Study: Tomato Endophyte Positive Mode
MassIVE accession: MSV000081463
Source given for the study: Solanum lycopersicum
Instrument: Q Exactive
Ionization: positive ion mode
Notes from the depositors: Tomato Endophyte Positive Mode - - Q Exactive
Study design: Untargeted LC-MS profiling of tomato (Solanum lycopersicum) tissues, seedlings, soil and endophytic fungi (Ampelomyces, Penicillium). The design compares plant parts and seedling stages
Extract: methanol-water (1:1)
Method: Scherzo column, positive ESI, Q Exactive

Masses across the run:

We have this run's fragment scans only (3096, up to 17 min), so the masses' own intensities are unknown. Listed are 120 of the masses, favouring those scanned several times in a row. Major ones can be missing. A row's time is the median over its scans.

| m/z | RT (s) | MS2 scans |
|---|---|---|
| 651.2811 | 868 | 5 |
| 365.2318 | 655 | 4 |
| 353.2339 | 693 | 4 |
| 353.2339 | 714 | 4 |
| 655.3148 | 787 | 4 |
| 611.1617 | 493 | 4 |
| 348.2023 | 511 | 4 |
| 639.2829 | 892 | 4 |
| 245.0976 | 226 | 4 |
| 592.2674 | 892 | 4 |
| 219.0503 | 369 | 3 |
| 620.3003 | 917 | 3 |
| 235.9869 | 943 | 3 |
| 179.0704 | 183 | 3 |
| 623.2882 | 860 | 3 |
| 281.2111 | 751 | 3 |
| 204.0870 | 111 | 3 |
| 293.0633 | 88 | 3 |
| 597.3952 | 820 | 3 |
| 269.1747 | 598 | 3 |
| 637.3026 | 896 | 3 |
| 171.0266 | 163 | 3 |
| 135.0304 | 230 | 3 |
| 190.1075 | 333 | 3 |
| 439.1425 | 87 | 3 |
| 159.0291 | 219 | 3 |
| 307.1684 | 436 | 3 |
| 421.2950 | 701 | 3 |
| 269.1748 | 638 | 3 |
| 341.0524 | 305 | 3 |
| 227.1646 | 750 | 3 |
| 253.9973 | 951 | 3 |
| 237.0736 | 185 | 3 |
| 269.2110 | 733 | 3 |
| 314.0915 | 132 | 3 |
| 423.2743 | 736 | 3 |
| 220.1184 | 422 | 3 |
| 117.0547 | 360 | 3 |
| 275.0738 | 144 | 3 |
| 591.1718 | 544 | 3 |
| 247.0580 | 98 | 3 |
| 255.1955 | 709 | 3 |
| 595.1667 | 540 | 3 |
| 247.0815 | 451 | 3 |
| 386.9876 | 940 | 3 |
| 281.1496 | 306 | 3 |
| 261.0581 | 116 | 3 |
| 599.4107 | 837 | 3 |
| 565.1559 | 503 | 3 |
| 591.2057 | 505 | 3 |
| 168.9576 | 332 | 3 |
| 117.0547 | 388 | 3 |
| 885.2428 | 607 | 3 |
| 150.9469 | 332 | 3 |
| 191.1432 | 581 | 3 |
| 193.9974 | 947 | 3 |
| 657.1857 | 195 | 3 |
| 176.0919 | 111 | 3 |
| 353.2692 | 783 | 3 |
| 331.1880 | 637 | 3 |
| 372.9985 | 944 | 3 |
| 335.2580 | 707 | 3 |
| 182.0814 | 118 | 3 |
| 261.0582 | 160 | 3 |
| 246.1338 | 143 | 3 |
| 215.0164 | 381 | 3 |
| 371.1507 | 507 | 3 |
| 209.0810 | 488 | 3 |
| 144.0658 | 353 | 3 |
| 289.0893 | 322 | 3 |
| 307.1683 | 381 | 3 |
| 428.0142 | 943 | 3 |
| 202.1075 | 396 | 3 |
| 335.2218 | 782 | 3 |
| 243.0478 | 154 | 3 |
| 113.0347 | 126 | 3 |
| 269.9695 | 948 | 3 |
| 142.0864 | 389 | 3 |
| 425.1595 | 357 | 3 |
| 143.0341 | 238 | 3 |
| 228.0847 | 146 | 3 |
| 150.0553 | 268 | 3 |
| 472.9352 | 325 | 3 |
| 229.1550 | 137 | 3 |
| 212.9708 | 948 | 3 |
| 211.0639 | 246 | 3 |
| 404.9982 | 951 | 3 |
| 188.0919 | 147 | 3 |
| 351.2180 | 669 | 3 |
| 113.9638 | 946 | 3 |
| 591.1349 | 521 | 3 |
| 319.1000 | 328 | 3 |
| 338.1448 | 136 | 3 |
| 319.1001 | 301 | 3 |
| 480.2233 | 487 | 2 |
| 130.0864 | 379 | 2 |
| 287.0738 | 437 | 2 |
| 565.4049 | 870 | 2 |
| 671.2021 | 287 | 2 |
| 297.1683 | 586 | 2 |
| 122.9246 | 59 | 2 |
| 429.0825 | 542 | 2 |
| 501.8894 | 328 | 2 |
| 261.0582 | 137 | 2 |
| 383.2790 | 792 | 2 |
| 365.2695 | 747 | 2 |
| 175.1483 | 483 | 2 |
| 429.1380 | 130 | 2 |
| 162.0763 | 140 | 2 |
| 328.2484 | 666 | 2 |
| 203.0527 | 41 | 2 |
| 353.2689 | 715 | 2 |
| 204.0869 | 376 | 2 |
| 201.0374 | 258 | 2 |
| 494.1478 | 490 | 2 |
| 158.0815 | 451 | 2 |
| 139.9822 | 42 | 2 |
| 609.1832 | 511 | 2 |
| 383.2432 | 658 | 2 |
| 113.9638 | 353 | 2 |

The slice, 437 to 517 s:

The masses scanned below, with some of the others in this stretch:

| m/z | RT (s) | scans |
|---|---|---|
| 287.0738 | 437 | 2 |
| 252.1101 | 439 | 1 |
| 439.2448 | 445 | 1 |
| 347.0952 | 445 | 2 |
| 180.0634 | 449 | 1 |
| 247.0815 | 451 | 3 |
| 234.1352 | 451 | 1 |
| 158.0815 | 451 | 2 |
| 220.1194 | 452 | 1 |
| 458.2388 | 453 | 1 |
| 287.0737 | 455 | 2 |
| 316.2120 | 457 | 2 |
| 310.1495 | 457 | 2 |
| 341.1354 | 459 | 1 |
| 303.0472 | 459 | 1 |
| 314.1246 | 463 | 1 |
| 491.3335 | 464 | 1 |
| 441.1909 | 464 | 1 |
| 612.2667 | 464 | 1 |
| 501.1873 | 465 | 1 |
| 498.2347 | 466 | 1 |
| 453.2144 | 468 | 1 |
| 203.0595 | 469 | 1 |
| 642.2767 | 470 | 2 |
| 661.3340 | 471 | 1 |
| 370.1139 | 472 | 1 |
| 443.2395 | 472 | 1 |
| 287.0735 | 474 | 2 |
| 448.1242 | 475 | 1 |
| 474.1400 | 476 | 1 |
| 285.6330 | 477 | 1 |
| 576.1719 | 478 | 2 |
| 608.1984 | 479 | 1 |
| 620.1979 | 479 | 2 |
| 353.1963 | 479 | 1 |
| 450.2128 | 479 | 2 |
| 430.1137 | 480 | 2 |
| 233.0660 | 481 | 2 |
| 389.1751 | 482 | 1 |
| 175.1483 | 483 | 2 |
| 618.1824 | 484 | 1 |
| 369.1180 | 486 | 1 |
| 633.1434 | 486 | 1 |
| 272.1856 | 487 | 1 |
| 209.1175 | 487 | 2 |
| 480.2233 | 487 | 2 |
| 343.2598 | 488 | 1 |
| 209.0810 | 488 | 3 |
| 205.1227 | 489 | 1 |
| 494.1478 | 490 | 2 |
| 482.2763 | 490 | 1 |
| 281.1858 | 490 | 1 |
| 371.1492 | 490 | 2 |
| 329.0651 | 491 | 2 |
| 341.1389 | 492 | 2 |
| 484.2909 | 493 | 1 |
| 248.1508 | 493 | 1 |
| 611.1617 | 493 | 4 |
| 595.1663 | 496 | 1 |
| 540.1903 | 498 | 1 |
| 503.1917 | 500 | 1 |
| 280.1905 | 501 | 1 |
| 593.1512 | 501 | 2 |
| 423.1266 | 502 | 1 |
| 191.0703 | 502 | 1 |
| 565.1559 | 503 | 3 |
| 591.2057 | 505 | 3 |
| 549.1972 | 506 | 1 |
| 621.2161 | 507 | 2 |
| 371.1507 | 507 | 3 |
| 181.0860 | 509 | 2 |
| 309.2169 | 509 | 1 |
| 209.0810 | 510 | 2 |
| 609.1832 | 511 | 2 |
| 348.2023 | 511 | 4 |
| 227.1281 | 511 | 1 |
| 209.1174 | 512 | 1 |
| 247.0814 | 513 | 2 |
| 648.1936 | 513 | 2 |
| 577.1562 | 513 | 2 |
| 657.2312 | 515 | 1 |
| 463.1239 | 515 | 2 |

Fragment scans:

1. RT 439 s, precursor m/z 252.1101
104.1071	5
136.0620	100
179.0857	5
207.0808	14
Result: Tentatively Deoxyadenosine, Nc1ncnc2c1ncn2C1CC(O)C(CO)O1 or a related isomer (C10H13N5O3, [M+H]+). A better scan would help confirm this. (p = 0.60).
Chance of each structure for C10H13N5O3 [M+H]+:
Deoxyadenosine, Nc1ncnc2c1ncn2C1CC(O)C(CO)O1 0.19
something else 0.81
Fragment ions:
136.0620 C5H6N5+

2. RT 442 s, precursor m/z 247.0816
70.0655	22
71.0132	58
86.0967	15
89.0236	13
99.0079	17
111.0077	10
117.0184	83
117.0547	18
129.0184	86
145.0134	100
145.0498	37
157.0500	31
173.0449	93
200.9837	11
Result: Low-mass fragments fit 173.0449 C7H9O5+, 157.0500 C7H9O4+, 145.0498 C6H9O4+, 145.0134 C5H5O5+, 129.0184 C5H5O4+, 117.0547 C5H9O3+, 117.0184 C4H5O4+, 111.0077 C5H3O3+, 99.0079 C4H3O3+, 89.0236 C3H5O3+, 71.0132 C3H3O2+, 70.0655 C4H8N+. Possible markers: 70.0655 (proline immonium). Formula: undetermined. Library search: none.

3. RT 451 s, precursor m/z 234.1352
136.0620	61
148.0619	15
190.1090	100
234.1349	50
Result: C11H16N5O+; most likely C11H15N5O as [M+H]+. No structure assigned. (p = 0.96). Class: Imidazopyrimidines.
Fragment ions:
234.1349 C11H16N5O+ precursor
190.1090 C9H12N5+ (loss of C2H4O)
148.0619 C6H6N5+ (loss of C5H10O)
136.0620 C5H6N5+ (loss of C6H10O)

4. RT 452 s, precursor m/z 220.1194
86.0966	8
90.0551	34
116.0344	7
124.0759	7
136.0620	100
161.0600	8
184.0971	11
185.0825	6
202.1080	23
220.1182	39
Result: Best structure, with high confidence: Zeatin, CC(=CCNc1nc[nH]c2ncnc1-2)CO (C10H13N5O, [M+H]+). (p = 0.91). Class: Imidazopyrimidines.
Chance of each structure for C10H13N5O [M+H]+:
Zeatin, CC(=CCNc1nc[nH]c2ncnc1-2)CO 0.91
something else 0.09
Fragment ions:
220.1182 C10H14N5O+ precursor
202.1080 C10H12N5+ (loss of H2O)
185.0825 C10H9N4+ (loss of H2O + NH3)
136.0620 C5H6N5+ protonated adenine
124.0759 C7H10NO+ (loss of C3H4N4)

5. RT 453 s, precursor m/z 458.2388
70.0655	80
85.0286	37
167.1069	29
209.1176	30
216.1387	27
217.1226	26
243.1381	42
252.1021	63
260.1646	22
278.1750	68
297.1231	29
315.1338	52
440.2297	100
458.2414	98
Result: C22H36NO9+; most likely C22H35NO9 as [M+H]+. No structure assigned. (p = 0.81).
Fragment ions:
458.2414 C22H36NO9+ precursor
440.2297 C22H34NO8+ (loss of H2O)
278.1750 C16H24NO3+
260.1646 C16H22NO2+
243.1381 C16H19O2+
217.1226 C14H17O2+
216.1387 C14H18NO+
209.1176 C12H17O3+
167.1069 C10H15O2+
85.0286 C4H5O2+
70.0655 C4H8N+

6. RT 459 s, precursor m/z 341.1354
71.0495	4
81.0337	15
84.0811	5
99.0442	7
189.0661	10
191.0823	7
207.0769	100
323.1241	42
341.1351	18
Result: C15H21N2O7+; most likely C15H20N2O7 as [M+H]+. No structure assigned. (p = 0.97).
Fragment ions:
341.1351 C15H21N2O7+ precursor
323.1241 C15H19N2O6+ (loss of H2O)
207.0769 C10H11N2O3+
191.0823 C10H11N2O2+
189.0661 C10H9N2O2+
99.0442 C5H7O2+
84.0811 C5H10N+
81.0337 C5H5O+
71.0495 C4H7O+

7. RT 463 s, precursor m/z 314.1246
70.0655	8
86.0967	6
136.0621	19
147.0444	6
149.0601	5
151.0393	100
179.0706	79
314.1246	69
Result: Tentative formulas, best first: C14H20NO7+, score 0.65; C15H16N5O3+, score 0.35. The first would be C14H19NO7 as [M+H]+. Under C14H20NO7+: fragments: 179.0706 C10H11O3+, 151.0393 C8H7O3+, 149.0601 C9H9O2+, 147.0444 C9H7O2+, 86.0967 C5H12N+, 70.0655 C4H8N+. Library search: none.

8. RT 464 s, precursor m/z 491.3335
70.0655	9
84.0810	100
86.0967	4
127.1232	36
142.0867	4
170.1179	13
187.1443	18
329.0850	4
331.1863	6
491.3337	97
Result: Tentative formulas, best first: C24H47N2O8+, score 0.73. Under C24H47N2O8+: peaks explained: 331.1863 C15H27N2O6+, 187.1443 C9H19N2O2+, 170.1179 C9H16NO2+, 142.0867 C7H12NO2+, 127.1232 C7H15N2+, 86.0967 C5H12N+, 84.0810 C5H10N+, 70.0655 C4H8N+. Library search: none.

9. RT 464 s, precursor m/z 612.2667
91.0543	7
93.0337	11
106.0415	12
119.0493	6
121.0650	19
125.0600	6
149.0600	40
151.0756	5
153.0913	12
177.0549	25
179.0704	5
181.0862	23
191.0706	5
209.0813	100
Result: C29H42NO13+; most likely C29H38O13 as [M+NH4]+. No structure assigned. (p = 0.99).
Fragment ions:
209.0813 C11H13O4+
191.0706 C11H11O3+
181.0862 C10H13O3+
179.0704 C10H11O3+
177.0549 C10H9O3+
153.0913 C9H13O2+
151.0756 C9H11O2+
149.0600 C9H9O2+
125.0600 C7H9O2+
121.0650 C8H9O+
119.0493 C8H7O+
106.0415 C7H6O+•
93.0337 C6H5O+
91.0543 C7H7+

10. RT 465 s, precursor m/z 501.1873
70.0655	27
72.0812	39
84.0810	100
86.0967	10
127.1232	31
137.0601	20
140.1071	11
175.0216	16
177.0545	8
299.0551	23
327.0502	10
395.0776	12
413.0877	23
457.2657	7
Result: Low-mass fragments fit 140.1071 C8H14NO+, 137.0601 C8H9O2+, 127.1232 C7H15N2+, 86.0967 C5H12N+, 84.0810 C5H10N+, 72.0812 C4H10N+, 70.0655 C4H8N+. Possible markers: 84.0810 (lysine or pipecolate immonium), 70.0655 (proline immonium). Formula: undetermined. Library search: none.

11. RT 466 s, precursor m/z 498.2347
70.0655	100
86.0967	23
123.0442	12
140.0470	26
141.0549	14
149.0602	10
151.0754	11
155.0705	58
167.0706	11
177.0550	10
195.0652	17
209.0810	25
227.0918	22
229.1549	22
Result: Ion formula C24H36NO10+; adduct and structure open. (p = 0.99).
Fragment ions:
227.0918 C11H15O5+
209.0810 C11H13O4+
195.0652 C10H11O4+
177.0550 C10H9O3+
167.0706 C9H11O3+
155.0705 C8H11O3+
151.0754 C9H11O2+
149.0602 C9H9O2+
141.0549 C7H9O3+
140.0470 C7H8O3+•
123.0442 C7H7O2+

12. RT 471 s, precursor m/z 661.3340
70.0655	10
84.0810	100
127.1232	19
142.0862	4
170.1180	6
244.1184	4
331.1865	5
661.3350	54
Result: Tentative formulas, best first: C34H49N2O11+, score 0.66. Under C34H49N2O11+: fragment formulas: 331.1865 C15H27N2O6+, 244.1184 C11H18NO5+, 170.1180 C9H16NO2+, 142.0862 C7H12NO2+, 127.1232 C7H15N2+, 84.0810 C5H10N+, 70.0655 C4H8N+. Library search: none.

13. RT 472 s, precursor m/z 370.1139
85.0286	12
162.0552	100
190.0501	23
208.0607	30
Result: Ion formula C16H20NO9+; adduct and structure open. (p = 1.00). Class: Indoles and derivatives.
Fragment ions:
208.0607 C10H10NO4+
190.0501 C10H8NO3+
162.0552 C9H8NO2+
85.0286 C4H5O2+

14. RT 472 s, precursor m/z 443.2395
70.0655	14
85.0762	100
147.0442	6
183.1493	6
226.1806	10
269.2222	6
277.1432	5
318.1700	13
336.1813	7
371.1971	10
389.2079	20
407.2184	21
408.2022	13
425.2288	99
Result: Best formula C21H34N2O8 as [M+H]+; not identified further.
Fragment ions:
425.2288 C21H33N2O7+ (loss of H2O)
408.2022 C21H30NO7+ (loss of H2O + NH3)
407.2184 C21H31N2O6+ (loss of 2 H2O)
389.2079 C21H29N2O5+ (loss of 3 H2O)
371.1971 C21H27N2O4+
336.1813 C18H26NO5+
318.1700 C18H24NO4+
277.1432 C16H21O4+
269.2222 C15H29N2O2+
226.1806 C13H24NO2+
183.1493 C10H19N2O+
147.0442 C9H7O2+
85.0762 C4H9N2+
70.0655 C4H8N+

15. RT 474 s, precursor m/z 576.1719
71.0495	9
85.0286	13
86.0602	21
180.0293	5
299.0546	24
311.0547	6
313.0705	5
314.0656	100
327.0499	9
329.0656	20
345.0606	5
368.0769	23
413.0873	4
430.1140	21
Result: Ion formula C27H30NO13+; adduct and structure open. This ion alone may not settle the call. (p = 0.94).
Fragment ions:
430.1140 C21H20NO9+
413.0873 C21H17O9+
368.0769 C19H14NO7+
345.0606 C17H13O8+
329.0656 C17H13O7+
327.0499 C17H11O7+
314.0656 C16H12NO6+
313.0705 C17H13O6+
311.0547 C17H11O6+
299.0546 C16H11O6+
180.0293 C8H6NO4+
86.0602 C4H8NO+
85.0286 C4H5O2+
71.0495 C4H7O+

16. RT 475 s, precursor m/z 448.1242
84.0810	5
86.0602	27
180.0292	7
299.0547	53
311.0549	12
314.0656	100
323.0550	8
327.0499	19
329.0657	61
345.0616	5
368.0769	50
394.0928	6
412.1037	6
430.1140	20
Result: Ion formula C21H22NO10+; adduct and structure open. (p = 1.00). Class: Flavonoids.
Fragment ions:
430.1140 C21H20NO9+ (loss of H2O)
412.1037 C21H18NO8+ (loss of 2 H2O)
394.0928 C21H16NO7+ (loss of 3 H2O)
368.0769 C19H14NO7+
345.0616 C17H13O8+
329.0657 C17H13O7+
327.0499 C17H11O7+
323.0550 C18H11O6+
314.0656 C16H12NO6+
311.0549 C17H11O6+
299.0547 C16H11O6+
180.0292 C8H6NO4+
86.0602 C4H8NO+
84.0810 C5H10N+

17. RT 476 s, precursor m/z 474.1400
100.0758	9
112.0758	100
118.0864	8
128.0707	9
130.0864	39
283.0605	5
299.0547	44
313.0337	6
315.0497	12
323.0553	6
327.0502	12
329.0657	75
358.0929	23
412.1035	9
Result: Ion formula C23H24NO10+; adduct and structure open. (p = 0.96).
Fragment ions:
412.1035 C21H18NO8+ (loss of C2H6O2)
358.0929 C18H16NO7+
329.0657 C17H13O7+
327.0502 C17H11O7+
323.0553 C18H11O6+
315.0497 C16H11O7+
313.0337 C16H9O7+
299.0547 C16H11O6+
283.0605 C16H11O5+
130.0864 C6H12NO2+
128.0707 C6H10NO2+
118.0864 C5H12NO2+
112.0758 C6H10NO+
100.0758 C5H10NO+

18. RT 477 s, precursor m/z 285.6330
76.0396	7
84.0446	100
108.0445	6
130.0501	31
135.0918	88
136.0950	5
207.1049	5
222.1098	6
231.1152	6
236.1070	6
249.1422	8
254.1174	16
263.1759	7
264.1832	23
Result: Low-mass fragments fit 84.0446 C4H6NO+, 76.0396 C2H6NO2+. Possible markers: 84.0446 (glutamate or glutamine fragment). Formula: undetermined. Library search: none.

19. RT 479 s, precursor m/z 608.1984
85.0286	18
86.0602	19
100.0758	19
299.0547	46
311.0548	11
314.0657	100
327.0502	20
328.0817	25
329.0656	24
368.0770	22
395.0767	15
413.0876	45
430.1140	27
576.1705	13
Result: C28H34NO14+; most likely C28H33NO14 as [M+H]+. No structure assigned. (p = 0.93).
Fragment ions:
576.1705 C27H30NO13+ (loss of CH4O)
430.1140 C21H20NO9+
413.0876 C21H17O9+
368.0770 C19H14NO7+
329.0656 C17H13O7+
328.0817 C17H14NO6+
327.0502 C17H11O7+
314.0657 C16H12NO6+
311.0548 C17H11O6+
299.0547 C16H11O6+
100.0758 C5H10NO+
86.0602 C4H8NO+
85.0286 C4H5O2+

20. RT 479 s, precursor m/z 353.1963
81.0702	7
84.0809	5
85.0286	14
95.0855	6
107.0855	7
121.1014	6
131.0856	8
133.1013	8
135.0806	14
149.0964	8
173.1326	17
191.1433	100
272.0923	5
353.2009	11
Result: Ion formula C19H29O6+; adduct and structure open. (p = 0.99).
Fragment ions:
191.1433 C13H19O+
173.1326 C13H17+
149.0964 C10H13O+
135.0806 C9H11O+
133.1013 C10H13+
131.0856 C10H11+
121.1014 C9H13+
107.0855 C8H11+
95.0855 C7H11+
85.0286 C4H5O2+
81.0702 C6H9+

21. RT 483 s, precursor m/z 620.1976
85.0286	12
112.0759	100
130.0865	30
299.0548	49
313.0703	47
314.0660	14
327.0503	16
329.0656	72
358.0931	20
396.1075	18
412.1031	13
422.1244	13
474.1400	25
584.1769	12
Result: C29H34NO14+; most likely C29H33NO14 as [M+H]+. No structure assigned. (p = 0.91).
Fragment ions:
584.1769 C29H30NO12+ (loss of 2 H2O)
474.1400 C23H24NO10+
422.1244 C23H20NO7+
412.1031 C21H18NO8+
396.1075 C21H18NO7+
358.0931 C18H16NO7+
329.0656 C17H13O7+
327.0503 C17H11O7+
314.0660 C16H12NO6+
313.0703 C17H13O6+
299.0548 C16H11O6+
130.0865 C6H12NO2+
112.0759 C6H10NO+
85.0286 C4H5O2+

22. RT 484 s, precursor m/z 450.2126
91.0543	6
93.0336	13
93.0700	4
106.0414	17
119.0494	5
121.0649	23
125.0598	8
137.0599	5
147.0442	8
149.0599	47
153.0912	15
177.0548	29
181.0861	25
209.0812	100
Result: C23H32NO8+; most likely C23H28O8 as [M+NH4]+. No structure assigned. (p = 0.96).
Fragment ions:
209.0812 C11H13O4+
181.0861 C10H13O3+
177.0548 C10H9O3+
153.0912 C9H13O2+
149.0599 C9H9O2+
147.0442 C9H7O2+
137.0599 C8H9O2+
125.0598 C7H9O2+
121.0649 C8H9O+
119.0494 C8H7O+
106.0414 C7H6O+•
93.0700 C7H9+
93.0336 C6H5O+
91.0543 C7H7+

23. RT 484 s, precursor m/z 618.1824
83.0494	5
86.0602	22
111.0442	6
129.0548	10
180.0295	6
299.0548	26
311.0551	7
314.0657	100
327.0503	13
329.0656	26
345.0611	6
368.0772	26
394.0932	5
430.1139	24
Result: Best ion formula, uncertain: C29H32NO14+. This ion alone may not settle the call. (p = 0.69).
Fragment ions:
430.1139 C21H20NO9+
394.0932 C21H16NO7+
368.0772 C19H14NO7+
345.0611 C17H13O8+
329.0656 C17H13O7+
327.0503 C17H11O7+
314.0657 C16H12NO6+
311.0551 C17H11O6+
299.0548 C16H11O6+
180.0295 C8H6NO4+
129.0548 C6H9O3+
111.0442 C6H7O2+
86.0602 C4H8NO+
83.0494 C5H7O+

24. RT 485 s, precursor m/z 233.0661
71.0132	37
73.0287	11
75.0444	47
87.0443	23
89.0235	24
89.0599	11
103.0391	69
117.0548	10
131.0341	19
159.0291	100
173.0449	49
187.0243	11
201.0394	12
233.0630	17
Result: Ion formula C9H13O7+; adduct and structure open. (p = 0.95).
Fragment ions:
201.0394 C8H9O6+ (loss of CH4O)
187.0243 C7H7O6+ (loss of C2H6O)
173.0449 C7H9O5+ (loss of C2H4O2)
159.0291 C6H7O5+ (loss of C3H6O2)
131.0341 C5H7O4+
117.0548 C5H9O3+
103.0391 C4H7O3+
89.0599 C4H9O2+
89.0235 C3H5O3+
87.0443 C4H7O2+
75.0444 C3H7O2+
73.0287 C3H5O2+
71.0132 C3H3O2+

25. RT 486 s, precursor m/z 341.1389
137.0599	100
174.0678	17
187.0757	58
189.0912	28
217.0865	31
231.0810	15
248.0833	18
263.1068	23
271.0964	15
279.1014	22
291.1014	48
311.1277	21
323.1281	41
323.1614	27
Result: Ion formula C20H21O5+; adduct and structure open. (p = 1.00).
Fragment ions:
323.1281 C20H19O4+ (loss of H2O)
311.1277 C19H19O4+ (loss of CH2O)
291.1014 C19H15O3+
279.1014 C18H15O3+ (loss of C2H6O2)
271.0964 C16H15O4+ (loss of C4H6O)
263.1068 C18H15O2+ (loss of C2H6O3)
248.0833 C17H12O2+•
231.0810 C17H11O+
217.0865 C13H13O3+
189.0912 C12H13O2+
187.0757 C12H11O2+
174.0678 C11H10O2+•
137.0599 C8H9O2+

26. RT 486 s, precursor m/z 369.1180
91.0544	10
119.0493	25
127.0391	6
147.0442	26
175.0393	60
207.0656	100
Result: Ion formula C17H21O9+; adduct and structure open. (p = 1.00). Class: Cinnamic acids and derivatives.
Fragment ions:
207.0656 C11H11O4+
175.0393 C10H7O3+
147.0442 C9H7O2+
127.0391 C6H7O3+
119.0493 C8H7O+
91.0544 C7H7+

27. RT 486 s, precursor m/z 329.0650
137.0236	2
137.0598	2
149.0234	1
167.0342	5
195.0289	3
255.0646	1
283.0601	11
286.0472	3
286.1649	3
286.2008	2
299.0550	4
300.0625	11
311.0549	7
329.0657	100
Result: C17H13O7+; most likely C17H12O7 as [M+H]+. No structure assigned. (p = 0.97).
Fragment ions:
329.0657 C17H13O7+ precursor
311.0549 C17H11O6+ (loss of H2O)
300.0625 C16H12O6+•
299.0550 C16H11O6+ (loss of CH2O)
286.0472 C15H10O6+•
283.0601 C16H11O5+ (loss of CH2O2)
255.0646 C15H11O4+ (loss of C2H2O3)
195.0289 C9H7O5+
167.0342 C8H7O4+
149.0234 C8H5O3+
137.0236 C7H5O3+

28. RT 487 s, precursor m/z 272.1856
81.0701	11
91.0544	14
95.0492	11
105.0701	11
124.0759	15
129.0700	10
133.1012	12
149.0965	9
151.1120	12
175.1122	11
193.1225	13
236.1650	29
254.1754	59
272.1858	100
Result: Ion formula C14H26NO4+; adduct and structure open. (p = 0.99).
Fragment ions:
272.1858 C14H26NO4+ precursor
254.1754 C14H24NO3+ (loss of H2O)
236.1650 C14H22NO2+ (loss of 2 H2O)
193.1225 C12H17O2+
175.1122 C12H15O+
151.1120 C10H15O+
149.0965 C10H13O+
133.1012 C10H13+
129.0700 C10H9+
124.0759 C7H10NO+
105.0701 C8H9+
95.0492 C6H7O+
91.0544 C7H7+
81.0701 C6H9+

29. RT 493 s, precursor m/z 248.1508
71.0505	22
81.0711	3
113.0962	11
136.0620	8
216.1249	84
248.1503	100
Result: C12H18N5O+; most likely C12H17N5O as [M+H]+. No structure assigned. (p = 0.76). Class: Imidazopyrimidines.
Chance of each structure for C12H17N5O [M+H]+:
N-(3-methoxycyclohexyl)-7H-purin-6-amine, COC1CCCC(Nc2ncnc3nc[nH]c23)C1 0.13
N-(3-methoxy-2,2-dimethylcyclobutyl)-7H-purin-6-amine, COC1CC(Nc2ncnc3nc[nH]c23)C1(C)C 0.08
something else 0.79
Fragment ions:
248.1503 C12H18N5O+ precursor
216.1249 C11H14N5+ (loss of CH4O)
136.0620 C5H6N5+
113.0962 C7H13O+

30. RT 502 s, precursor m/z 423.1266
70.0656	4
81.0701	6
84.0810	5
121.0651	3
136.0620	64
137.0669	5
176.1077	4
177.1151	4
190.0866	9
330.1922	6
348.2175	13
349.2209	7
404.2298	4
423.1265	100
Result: Low-mass fragments fit 136.0620 C5H6N5+, 121.0651 C8H9O+, 84.0810 C5H10N+, 81.0701 C6H9+, 70.0656 C4H8N+. Possible markers: 136.0620 (protonated adenine). Tentative formulas, best first: C16H19N6O8+, score 0.10. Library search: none.

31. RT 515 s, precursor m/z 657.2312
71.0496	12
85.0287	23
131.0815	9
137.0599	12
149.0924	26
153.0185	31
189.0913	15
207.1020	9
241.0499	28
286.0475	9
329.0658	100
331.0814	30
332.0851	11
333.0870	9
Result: Low-mass fragments fit 149.0924 C5H13N2O3+, 131.0815 C5H11N2O2+, 85.0287 C4H5O2+, 71.0496 C4H7O+. Formula: undetermined. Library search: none.

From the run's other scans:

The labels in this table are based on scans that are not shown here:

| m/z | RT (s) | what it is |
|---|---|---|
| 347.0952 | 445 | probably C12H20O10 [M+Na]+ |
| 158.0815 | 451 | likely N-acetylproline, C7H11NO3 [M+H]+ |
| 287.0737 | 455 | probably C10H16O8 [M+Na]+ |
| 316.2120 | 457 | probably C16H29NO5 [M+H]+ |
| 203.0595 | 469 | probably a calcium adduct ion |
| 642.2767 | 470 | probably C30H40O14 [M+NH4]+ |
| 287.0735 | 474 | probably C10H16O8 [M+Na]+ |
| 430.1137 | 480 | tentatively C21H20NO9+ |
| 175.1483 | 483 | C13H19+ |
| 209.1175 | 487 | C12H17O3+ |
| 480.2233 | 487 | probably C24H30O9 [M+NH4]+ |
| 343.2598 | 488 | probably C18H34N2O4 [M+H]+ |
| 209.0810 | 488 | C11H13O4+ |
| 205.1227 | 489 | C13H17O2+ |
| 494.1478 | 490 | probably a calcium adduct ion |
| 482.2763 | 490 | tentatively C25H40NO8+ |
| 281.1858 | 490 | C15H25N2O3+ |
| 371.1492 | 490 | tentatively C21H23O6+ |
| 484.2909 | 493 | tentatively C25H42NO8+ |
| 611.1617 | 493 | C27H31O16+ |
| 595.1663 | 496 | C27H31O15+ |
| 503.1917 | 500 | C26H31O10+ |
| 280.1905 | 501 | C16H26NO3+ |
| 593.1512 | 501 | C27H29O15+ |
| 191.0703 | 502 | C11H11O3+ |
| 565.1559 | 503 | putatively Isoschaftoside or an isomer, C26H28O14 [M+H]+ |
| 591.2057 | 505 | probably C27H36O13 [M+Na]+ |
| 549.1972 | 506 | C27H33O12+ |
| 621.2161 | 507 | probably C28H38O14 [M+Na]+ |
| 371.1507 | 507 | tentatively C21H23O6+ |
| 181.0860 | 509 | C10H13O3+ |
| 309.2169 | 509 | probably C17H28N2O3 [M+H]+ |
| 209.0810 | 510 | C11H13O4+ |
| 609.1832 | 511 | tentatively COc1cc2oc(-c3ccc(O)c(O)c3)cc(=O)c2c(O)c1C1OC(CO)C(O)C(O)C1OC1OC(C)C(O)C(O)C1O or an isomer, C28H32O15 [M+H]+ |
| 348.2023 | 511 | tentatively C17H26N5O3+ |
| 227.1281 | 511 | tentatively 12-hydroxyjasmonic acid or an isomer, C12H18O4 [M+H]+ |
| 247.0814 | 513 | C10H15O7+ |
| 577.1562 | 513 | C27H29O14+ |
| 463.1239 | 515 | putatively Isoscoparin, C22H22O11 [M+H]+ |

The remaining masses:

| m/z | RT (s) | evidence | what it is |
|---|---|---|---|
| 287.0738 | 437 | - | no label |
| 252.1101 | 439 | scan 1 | tentatively Deoxyadenosine or an isomer, C10H13N5O3 [M+H]+ |
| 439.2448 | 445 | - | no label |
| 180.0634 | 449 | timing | probably [M+Na]+ of the molecule that gives 158.0815 (likely N-acetylproline) |
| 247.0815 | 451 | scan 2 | no label |
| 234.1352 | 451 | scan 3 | probably C11H15N5O [M+H]+ |
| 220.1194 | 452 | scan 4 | Zeatin, C10H13N5O [M+H]+ |
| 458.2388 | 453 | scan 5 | probably C22H35NO9 [M+H]+ |
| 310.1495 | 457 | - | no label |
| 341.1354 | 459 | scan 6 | probably C15H20N2O7 [M+H]+ |
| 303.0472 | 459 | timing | probably [M+K]+ of the molecule that gives 287.0737 (C10H16O8) |
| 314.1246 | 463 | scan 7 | no label |
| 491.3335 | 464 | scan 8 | no label |
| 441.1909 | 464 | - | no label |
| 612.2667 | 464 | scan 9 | probably C29H38O13 [M+NH4]+ |
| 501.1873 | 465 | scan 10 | no label |
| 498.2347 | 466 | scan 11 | C24H36NO10+ |
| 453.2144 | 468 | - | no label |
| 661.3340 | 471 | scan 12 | no label |
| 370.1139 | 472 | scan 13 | C16H20NO9+ |
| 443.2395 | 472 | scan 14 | probably C21H34N2O8 [M+H]+ |
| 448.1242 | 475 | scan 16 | C21H22NO10+ |
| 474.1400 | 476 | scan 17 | C23H24NO10+ |
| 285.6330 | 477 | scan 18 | no label |
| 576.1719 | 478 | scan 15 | probably C27H30NO13+ |
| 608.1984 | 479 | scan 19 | probably C28H33NO14 [M+H]+ |
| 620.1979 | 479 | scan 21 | probably C29H33NO14 [M+H]+ |
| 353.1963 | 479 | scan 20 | C19H29O6+ |
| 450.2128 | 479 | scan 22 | probably C23H28O8 [M+NH4]+ |
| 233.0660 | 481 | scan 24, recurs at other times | C9H13O7+ (perhaps background, or a peak's tail) |
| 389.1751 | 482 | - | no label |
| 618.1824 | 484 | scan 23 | tentatively C29H32NO14+ |
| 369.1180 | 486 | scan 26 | C17H21O9+ |
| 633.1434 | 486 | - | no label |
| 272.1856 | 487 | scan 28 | C14H26NO4+ |
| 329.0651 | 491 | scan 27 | probably C17H12O7 [M+H]+ |
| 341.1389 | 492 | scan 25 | C20H21O5+ |
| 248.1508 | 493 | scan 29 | probably C12H17N5O [M+H]+ |
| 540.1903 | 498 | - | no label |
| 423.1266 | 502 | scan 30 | no label |
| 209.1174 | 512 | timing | probably [M+H-H2O]+ of the molecule that gives 227.1281 (tentatively 12-hydroxyjasmonic acid or an isomer) |
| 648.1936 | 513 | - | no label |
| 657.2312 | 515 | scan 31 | no label |

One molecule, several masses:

- At 451 s, 2 masses probably come from one molecule, likely N-acetylproline (C7H11NO3): 158.0815 [M+H]+ and 180.0634 [M+Na]+.
- At 455 s, 2 masses probably come from one molecule, C10H16O8: 287.0737 [M+Na]+ and 303.0472 [M+K]+.
- At 511 s, 2 masses probably come from one molecule, tentatively 12-hydroxyjasmonic acid or an isomer (C12H18O4): 227.1281 [M+H]+ and 209.1174 [M+H-H2O]+.